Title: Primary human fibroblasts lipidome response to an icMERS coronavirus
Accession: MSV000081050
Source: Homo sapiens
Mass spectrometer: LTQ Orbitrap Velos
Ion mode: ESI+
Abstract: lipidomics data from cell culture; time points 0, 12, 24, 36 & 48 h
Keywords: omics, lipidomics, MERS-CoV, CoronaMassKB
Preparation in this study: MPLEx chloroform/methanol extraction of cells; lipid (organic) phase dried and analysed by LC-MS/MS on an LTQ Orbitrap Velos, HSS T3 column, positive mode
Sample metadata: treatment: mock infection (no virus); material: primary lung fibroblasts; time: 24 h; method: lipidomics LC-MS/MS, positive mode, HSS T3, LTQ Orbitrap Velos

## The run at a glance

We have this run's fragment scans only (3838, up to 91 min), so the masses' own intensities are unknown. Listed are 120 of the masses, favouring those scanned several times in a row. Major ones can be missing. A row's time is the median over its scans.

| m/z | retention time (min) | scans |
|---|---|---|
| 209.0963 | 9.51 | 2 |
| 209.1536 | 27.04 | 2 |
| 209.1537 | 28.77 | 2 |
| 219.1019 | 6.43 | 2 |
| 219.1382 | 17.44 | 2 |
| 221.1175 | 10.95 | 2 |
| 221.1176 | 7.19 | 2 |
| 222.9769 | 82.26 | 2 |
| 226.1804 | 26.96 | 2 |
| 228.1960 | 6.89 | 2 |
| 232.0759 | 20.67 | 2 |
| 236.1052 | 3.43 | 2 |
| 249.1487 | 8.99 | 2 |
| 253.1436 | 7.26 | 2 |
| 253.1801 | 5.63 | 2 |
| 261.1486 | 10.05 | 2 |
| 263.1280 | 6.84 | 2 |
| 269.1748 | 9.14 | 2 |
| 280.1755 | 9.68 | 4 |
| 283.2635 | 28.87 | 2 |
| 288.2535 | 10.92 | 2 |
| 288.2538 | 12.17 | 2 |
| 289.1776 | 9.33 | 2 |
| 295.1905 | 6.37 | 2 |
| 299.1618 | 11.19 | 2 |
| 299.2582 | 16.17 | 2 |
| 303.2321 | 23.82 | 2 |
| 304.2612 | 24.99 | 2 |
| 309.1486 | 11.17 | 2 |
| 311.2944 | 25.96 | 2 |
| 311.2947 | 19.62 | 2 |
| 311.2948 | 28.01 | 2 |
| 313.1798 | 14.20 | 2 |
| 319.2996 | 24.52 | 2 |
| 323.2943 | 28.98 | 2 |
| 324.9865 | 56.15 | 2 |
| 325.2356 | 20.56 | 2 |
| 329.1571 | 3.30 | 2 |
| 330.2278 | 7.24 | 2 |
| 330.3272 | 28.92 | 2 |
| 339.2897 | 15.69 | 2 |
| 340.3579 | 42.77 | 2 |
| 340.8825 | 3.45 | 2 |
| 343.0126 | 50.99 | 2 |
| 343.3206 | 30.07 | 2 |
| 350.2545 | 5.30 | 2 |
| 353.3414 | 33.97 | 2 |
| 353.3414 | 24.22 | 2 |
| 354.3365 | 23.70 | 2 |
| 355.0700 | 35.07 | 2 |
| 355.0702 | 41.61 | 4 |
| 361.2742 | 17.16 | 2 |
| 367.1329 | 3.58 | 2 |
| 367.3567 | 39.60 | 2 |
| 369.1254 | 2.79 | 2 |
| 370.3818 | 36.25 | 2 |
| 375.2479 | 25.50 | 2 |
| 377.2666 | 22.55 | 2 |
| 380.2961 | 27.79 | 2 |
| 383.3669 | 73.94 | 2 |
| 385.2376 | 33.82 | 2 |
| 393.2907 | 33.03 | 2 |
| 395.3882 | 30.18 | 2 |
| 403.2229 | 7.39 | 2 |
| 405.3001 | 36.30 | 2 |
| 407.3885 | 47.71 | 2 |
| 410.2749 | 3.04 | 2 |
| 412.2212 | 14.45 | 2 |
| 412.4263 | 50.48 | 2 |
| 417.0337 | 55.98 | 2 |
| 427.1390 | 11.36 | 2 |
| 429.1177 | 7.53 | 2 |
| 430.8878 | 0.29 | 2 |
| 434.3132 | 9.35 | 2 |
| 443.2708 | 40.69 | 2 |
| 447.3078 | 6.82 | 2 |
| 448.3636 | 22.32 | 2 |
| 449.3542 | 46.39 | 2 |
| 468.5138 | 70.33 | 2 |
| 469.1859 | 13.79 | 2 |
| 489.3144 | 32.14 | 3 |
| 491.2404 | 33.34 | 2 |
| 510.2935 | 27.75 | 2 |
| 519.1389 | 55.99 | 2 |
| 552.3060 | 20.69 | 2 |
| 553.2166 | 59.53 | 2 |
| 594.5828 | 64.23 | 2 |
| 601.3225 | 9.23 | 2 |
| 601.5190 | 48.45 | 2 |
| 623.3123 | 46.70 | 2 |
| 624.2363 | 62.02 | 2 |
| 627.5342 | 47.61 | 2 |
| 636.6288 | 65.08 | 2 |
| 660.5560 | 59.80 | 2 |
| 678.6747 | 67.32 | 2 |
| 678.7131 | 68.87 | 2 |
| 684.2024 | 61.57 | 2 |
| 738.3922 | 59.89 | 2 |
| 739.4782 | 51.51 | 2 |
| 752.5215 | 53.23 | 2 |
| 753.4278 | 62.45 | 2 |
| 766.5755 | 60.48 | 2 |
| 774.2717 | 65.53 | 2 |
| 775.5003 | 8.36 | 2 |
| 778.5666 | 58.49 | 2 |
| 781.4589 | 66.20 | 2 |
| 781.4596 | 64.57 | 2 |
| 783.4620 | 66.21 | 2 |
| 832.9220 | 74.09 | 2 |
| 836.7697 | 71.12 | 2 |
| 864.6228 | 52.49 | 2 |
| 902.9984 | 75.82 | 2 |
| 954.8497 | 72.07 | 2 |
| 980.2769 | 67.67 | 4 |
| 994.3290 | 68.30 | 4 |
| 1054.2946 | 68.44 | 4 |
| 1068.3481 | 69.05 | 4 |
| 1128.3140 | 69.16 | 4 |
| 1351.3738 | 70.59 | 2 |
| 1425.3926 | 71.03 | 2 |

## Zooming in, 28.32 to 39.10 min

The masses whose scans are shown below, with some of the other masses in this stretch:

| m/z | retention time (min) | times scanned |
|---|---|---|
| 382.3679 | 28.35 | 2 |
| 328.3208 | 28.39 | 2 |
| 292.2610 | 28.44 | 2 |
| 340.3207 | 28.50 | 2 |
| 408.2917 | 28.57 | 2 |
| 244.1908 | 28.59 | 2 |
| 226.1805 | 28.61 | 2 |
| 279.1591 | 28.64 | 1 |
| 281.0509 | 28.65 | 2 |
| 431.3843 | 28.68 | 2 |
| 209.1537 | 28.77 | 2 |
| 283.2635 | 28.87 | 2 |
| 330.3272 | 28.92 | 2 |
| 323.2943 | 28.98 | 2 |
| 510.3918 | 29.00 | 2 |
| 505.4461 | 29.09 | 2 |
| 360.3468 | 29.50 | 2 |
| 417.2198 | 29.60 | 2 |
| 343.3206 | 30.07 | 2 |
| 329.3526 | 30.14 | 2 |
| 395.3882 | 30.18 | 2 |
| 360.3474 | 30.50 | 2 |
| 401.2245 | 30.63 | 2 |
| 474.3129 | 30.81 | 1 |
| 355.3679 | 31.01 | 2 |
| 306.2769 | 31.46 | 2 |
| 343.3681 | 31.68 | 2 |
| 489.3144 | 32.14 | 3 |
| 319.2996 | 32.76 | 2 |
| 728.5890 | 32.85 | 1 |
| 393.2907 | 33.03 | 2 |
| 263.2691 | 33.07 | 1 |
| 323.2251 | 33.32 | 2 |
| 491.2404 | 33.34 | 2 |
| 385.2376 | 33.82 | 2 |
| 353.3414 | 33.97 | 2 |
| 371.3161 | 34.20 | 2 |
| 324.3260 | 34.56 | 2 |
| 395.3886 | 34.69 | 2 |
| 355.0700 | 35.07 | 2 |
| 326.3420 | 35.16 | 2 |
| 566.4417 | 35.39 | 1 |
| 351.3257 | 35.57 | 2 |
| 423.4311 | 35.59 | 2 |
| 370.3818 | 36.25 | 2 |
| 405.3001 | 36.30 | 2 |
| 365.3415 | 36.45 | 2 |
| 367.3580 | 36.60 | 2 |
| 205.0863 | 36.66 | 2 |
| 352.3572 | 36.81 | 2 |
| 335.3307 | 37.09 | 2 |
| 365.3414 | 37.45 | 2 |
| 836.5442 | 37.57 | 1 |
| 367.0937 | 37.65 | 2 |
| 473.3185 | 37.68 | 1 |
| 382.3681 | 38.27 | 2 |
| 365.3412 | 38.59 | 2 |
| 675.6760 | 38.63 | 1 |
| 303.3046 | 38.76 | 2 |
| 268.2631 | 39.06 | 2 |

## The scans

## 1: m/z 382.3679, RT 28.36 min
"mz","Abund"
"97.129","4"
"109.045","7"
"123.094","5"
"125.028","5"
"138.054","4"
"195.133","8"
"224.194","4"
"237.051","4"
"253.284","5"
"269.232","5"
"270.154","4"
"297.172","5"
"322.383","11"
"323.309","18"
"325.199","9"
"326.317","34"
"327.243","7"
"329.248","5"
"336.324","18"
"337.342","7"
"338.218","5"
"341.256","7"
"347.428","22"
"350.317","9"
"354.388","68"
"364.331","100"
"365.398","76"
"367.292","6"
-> Best ion formula, uncertain: C24H48NO2+. Some main peaks are unassigned, so the spectrum may be mixed.

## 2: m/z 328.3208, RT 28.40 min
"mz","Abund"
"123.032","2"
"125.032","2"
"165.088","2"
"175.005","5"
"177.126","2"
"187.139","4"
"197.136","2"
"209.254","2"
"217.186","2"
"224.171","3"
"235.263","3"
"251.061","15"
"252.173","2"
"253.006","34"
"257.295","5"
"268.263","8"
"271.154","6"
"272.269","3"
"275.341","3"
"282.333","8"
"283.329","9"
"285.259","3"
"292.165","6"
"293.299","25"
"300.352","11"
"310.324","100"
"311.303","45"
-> Best ion formula, uncertain: C20H42NO2+. Some main peaks are unassigned, so the spectrum may be mixed.

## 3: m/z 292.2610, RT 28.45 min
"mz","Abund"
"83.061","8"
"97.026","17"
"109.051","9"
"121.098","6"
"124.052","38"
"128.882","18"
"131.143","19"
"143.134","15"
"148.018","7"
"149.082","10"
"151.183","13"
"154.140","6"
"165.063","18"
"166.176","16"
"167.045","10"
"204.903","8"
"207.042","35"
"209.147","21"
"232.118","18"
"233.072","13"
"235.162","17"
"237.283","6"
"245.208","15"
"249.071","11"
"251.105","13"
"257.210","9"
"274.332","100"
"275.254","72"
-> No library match. No confident formula. Fragments with one fitting formula: 131.143 C8H19O+, 83.061 C4H7N2+.

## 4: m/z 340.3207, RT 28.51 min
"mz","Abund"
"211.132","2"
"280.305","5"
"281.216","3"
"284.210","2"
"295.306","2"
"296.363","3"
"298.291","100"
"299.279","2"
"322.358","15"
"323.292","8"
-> Best ion formula, uncertain: C21H42NO2+. Some main peaks are unassigned, so the spectrum may be mixed.

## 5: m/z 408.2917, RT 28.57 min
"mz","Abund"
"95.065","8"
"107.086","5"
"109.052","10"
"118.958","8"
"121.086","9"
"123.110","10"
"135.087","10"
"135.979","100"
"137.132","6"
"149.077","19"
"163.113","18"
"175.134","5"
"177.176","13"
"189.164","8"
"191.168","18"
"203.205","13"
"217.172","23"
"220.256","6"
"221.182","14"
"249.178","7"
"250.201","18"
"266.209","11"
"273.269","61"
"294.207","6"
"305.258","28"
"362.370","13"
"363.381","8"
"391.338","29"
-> Ion formula C24H42NO2S+; adduct and structure open. This scan alone may not settle the call. Some main peaks are unassigned, so the spectrum may be mixed.

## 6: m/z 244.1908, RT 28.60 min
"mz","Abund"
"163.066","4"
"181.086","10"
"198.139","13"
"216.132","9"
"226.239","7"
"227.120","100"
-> Ion formula C13H26NO3+; adduct and structure open. This scan alone may not settle the call. Some main peaks are unassigned, so the spectrum may be mixed.

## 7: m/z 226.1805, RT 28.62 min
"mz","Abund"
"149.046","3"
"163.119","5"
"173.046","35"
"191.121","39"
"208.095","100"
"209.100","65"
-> Ion formula C13H24NO2+; adduct and structure open. This scan alone may not settle the call. Some main peaks are unassigned, so the spectrum may be mixed.

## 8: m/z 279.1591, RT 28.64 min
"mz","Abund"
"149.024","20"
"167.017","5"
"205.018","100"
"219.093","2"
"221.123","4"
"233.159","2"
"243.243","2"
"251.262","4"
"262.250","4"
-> Best ion formula, uncertain: C16H23O4+. Some main peaks are unassigned, so the spectrum may be mixed.

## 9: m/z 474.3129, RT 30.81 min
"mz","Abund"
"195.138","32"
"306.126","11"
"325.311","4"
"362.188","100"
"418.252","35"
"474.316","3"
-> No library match. Candidate ion formulas, none certain: C28H45NO3P+ 0.19. Mass differences fit C4H8 to 418.252.

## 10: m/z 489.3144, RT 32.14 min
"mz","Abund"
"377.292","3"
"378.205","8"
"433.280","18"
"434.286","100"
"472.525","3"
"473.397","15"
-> Best ion formula, uncertain: C29H46O4P+. This scan alone may not settle the call. Some main peaks are unassigned, so the spectrum may be mixed.

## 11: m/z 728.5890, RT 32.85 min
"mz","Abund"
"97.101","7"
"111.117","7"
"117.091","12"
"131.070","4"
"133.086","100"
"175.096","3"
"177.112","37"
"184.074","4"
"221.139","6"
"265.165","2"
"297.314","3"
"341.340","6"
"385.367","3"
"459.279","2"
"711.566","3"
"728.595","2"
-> [M+NH4]+ of C38H78O11; a weak lead is CCCCCCCCCCCCCCCCCCOCCOCCOCCOCCOCCOCCOCCOCCOCCOCCO or something close to it. Confidence 0.52. Class: Organooxygen compounds.
Possible structures for C38H78O11 [M+NH4]+ (probability): CCCCCCCCCCCCCCCCCCOCCOCCOCCOCCOCCOCCOCCOCCOCCOCCO, p=0.37; not listed, p=0.63
Peak formulas, by exact mass: 97.101 = C7H13+; 111.117 = C8H15+; 117.091 = C6H13O2+; 131.070 = C6H11O3+; 341.340 = C22H45O2+; 728.595 = precursor

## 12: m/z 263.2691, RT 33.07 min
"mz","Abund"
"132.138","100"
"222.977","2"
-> Ion formula C14H35N2O2+; adduct and structure open. Confidence 0.92.
Peak formulas, by exact mass: 132.138 = C7H18NO+

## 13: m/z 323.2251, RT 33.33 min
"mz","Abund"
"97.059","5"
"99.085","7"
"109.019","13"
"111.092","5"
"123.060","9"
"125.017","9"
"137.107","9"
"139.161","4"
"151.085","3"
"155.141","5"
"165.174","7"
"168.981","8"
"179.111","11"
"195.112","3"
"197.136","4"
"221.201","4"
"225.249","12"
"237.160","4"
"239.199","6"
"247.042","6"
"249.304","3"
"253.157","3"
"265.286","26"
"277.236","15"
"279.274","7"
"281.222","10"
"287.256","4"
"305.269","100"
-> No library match. No confident formula. Mass differences fit H3PO4 to 225.249. Fragments with one fitting formula: 137.107 C8H13N2+.

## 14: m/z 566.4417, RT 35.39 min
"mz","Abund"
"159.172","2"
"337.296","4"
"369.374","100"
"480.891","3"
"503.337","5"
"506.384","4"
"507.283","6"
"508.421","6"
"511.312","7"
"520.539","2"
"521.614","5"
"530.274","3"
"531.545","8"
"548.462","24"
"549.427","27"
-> Best ion formula, uncertain: C33H60NO6+. Confidence 0.59.
Peak formulas, by exact mass: 369.374 = C24H49O2+

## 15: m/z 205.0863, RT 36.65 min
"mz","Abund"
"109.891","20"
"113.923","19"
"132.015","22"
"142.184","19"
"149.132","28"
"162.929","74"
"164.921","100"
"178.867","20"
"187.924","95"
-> Likely inorganic or metal-containing ion. Confidence 0.80.

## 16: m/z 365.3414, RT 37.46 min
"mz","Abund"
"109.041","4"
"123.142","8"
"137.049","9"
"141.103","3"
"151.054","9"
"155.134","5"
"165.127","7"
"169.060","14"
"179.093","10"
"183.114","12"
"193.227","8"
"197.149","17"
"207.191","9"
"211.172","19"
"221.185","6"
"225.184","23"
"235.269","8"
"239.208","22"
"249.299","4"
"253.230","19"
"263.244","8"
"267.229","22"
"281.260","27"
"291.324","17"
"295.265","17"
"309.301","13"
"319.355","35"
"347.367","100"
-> Ion formula C24H45O2+; adduct and structure open. This scan alone may not settle the call. Some main peaks are unassigned, so the spectrum may be mixed.

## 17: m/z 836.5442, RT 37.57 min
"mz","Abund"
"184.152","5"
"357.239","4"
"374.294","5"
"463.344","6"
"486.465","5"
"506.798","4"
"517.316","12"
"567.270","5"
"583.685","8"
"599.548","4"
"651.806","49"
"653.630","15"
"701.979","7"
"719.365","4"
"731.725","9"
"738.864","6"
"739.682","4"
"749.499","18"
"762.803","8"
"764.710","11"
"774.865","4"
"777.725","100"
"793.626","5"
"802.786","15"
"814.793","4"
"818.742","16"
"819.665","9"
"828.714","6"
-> Best ion formula, uncertain: C46H79NO10P+. Some main peaks are unassigned, so the spectrum may be mixed.

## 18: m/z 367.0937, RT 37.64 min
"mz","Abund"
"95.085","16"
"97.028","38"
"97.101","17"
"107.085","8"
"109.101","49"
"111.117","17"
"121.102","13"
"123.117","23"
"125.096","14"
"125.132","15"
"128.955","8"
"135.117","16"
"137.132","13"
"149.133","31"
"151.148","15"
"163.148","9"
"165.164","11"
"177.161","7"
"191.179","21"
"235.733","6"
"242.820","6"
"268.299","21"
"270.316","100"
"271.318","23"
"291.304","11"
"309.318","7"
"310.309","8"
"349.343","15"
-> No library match. No confident formula. Fragments with one fitting formula: 165.164 C12H21+, 163.148 C12H19+, 151.148 C11H19+, 149.133 C11H17+, 137.132 C10H17+, 135.117 C10H15+, 125.132 C9H17+, 125.096 C8H13O+, 123.117 C9H15+, 121.102 C9H13+, 111.117 C8H15+, 109.101 C8H13+, 107.085 C8H11+, 97.101 C7H13+, 95.085 C7H11+.

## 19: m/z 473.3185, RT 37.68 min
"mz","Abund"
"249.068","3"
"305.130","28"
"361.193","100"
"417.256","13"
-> Ion C29H46O3P+, likely [M+H]+ of C29H45O3P; structure open. Confidence 0.76. Class: Benzene and substituted derivatives.
Peak formulas, by exact mass: 305.130 = C17H22O3P+; 361.193 = C21H30O3P+; 417.256 = C25H38O3P+ loss of C4H8

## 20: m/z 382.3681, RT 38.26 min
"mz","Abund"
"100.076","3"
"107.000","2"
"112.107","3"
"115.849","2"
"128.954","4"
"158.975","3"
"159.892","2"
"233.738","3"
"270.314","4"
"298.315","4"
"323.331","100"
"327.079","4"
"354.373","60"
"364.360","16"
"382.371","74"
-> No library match. Candidate ion formulas, none certain: C24H48NO2+ 0.93. If right, neutral C24H47NO2, [M+H]+. Assuming C24H48NO2+: fragments: 354.373 C23H48NO+, 323.331 C22H43O+. Mass differences fit CO to 354.373.

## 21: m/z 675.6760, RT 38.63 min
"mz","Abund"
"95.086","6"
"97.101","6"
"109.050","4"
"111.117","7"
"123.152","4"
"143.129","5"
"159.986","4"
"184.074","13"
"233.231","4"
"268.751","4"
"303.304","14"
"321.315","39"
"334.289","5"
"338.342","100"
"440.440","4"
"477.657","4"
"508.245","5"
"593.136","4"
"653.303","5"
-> Probably FA 22:1 amide, C22H43NO, as [2M+H]+. This ion alone may not settle the call. Confidence 0.82.
Peak formulas, by exact mass: 95.086 = C7H11+; 97.101 = C7H13+; 111.117 = C8H15+; 303.304 = C22H39+; 321.315 = C22H41O+; 338.342 = C22H44NO+

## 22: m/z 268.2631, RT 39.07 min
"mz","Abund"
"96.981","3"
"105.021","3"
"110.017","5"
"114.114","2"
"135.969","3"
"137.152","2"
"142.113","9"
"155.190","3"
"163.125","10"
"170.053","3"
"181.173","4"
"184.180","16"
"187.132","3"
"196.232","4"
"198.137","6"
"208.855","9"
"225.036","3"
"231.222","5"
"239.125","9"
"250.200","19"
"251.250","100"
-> Ion formula C17H34NO+; adduct and structure open. This scan alone may not settle the call. Some main peaks are unassigned, so the spectrum may be mixed.

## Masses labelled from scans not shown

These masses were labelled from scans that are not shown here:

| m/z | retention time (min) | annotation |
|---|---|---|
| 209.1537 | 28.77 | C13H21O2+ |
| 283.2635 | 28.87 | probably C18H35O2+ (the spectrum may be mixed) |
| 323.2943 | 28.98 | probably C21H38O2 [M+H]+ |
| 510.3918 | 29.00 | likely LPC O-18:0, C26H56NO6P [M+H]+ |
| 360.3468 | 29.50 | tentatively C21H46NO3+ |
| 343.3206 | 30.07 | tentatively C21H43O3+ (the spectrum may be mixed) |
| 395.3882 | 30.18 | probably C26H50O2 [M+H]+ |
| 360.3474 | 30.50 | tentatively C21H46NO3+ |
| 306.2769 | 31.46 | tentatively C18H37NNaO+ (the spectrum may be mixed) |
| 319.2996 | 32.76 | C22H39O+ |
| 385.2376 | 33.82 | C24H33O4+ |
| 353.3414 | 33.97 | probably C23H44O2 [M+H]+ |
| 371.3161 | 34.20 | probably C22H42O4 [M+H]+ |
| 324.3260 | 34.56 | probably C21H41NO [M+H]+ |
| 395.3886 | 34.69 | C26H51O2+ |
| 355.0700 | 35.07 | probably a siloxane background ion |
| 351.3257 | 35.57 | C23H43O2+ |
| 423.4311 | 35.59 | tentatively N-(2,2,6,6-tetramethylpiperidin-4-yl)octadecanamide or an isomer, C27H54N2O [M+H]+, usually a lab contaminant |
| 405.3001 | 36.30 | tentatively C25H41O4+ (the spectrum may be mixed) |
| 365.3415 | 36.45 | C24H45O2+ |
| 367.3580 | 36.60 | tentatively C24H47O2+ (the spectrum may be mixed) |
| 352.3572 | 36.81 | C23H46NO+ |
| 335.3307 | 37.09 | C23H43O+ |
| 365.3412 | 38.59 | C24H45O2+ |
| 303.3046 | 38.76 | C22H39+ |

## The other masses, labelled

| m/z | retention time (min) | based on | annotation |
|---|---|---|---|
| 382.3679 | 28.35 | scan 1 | tentatively C24H48NO2+ (the spectrum may be mixed) |
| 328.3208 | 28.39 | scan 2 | tentatively C20H42NO2+ (the spectrum may be mixed) |
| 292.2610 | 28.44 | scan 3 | unlabelled |
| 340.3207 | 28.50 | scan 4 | tentatively C21H42NO2+ (the spectrum may be mixed) |
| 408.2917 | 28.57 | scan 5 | probably C24H42NO2S+ (the spectrum may be mixed) |
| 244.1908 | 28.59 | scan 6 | probably C13H26NO3+ (the spectrum may be mixed) |
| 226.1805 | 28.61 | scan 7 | probably C13H24NO2+ (the spectrum may be mixed) |
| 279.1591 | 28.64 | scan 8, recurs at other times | tentatively C16H23O4+ (the spectrum may be mixed) (perhaps background, or a peak's tail) |
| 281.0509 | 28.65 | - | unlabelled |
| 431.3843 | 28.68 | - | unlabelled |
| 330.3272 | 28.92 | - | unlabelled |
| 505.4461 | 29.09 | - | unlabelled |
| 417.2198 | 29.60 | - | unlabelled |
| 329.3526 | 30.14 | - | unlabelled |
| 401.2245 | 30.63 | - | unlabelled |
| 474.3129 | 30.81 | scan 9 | unlabelled |
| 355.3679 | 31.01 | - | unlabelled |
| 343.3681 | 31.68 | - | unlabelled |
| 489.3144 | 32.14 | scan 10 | tentatively C29H46O4P+ (the spectrum may be mixed) |
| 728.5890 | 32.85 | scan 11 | tentatively CCCCCCCCCCCCCCCCCCOCCOCCOCCOCCOCCOCCOCCOCCOCCOCCO or an isomer, C38H78O11 [M+NH4]+, usually a lab contaminant |
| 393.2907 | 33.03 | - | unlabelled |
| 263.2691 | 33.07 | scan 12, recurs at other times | C14H35N2O2+ (perhaps background, or a peak's tail) |
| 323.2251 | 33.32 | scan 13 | unlabelled |
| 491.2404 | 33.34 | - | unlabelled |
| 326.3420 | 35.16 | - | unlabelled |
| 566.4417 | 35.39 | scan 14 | tentatively C33H60NO6+ |
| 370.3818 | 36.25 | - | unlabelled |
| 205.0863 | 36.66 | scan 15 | probably an inorganic or metal-containing ion |
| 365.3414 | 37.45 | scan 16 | probably C24H45O2+ (the spectrum may be mixed) |
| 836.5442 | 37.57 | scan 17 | tentatively C46H79NO10P+ (the spectrum may be mixed) |
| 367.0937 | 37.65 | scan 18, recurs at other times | unlabelled (perhaps background, or a peak's tail) |
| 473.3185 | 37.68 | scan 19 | probably C29H45O3P [M+H]+ |
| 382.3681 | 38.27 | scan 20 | unlabelled |
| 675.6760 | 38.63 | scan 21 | likely FA 22:1 amide, C22H43NO [2M+H]+, usually a lab contaminant |
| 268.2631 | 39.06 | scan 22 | probably C17H34NO+ (the spectrum may be mixed) |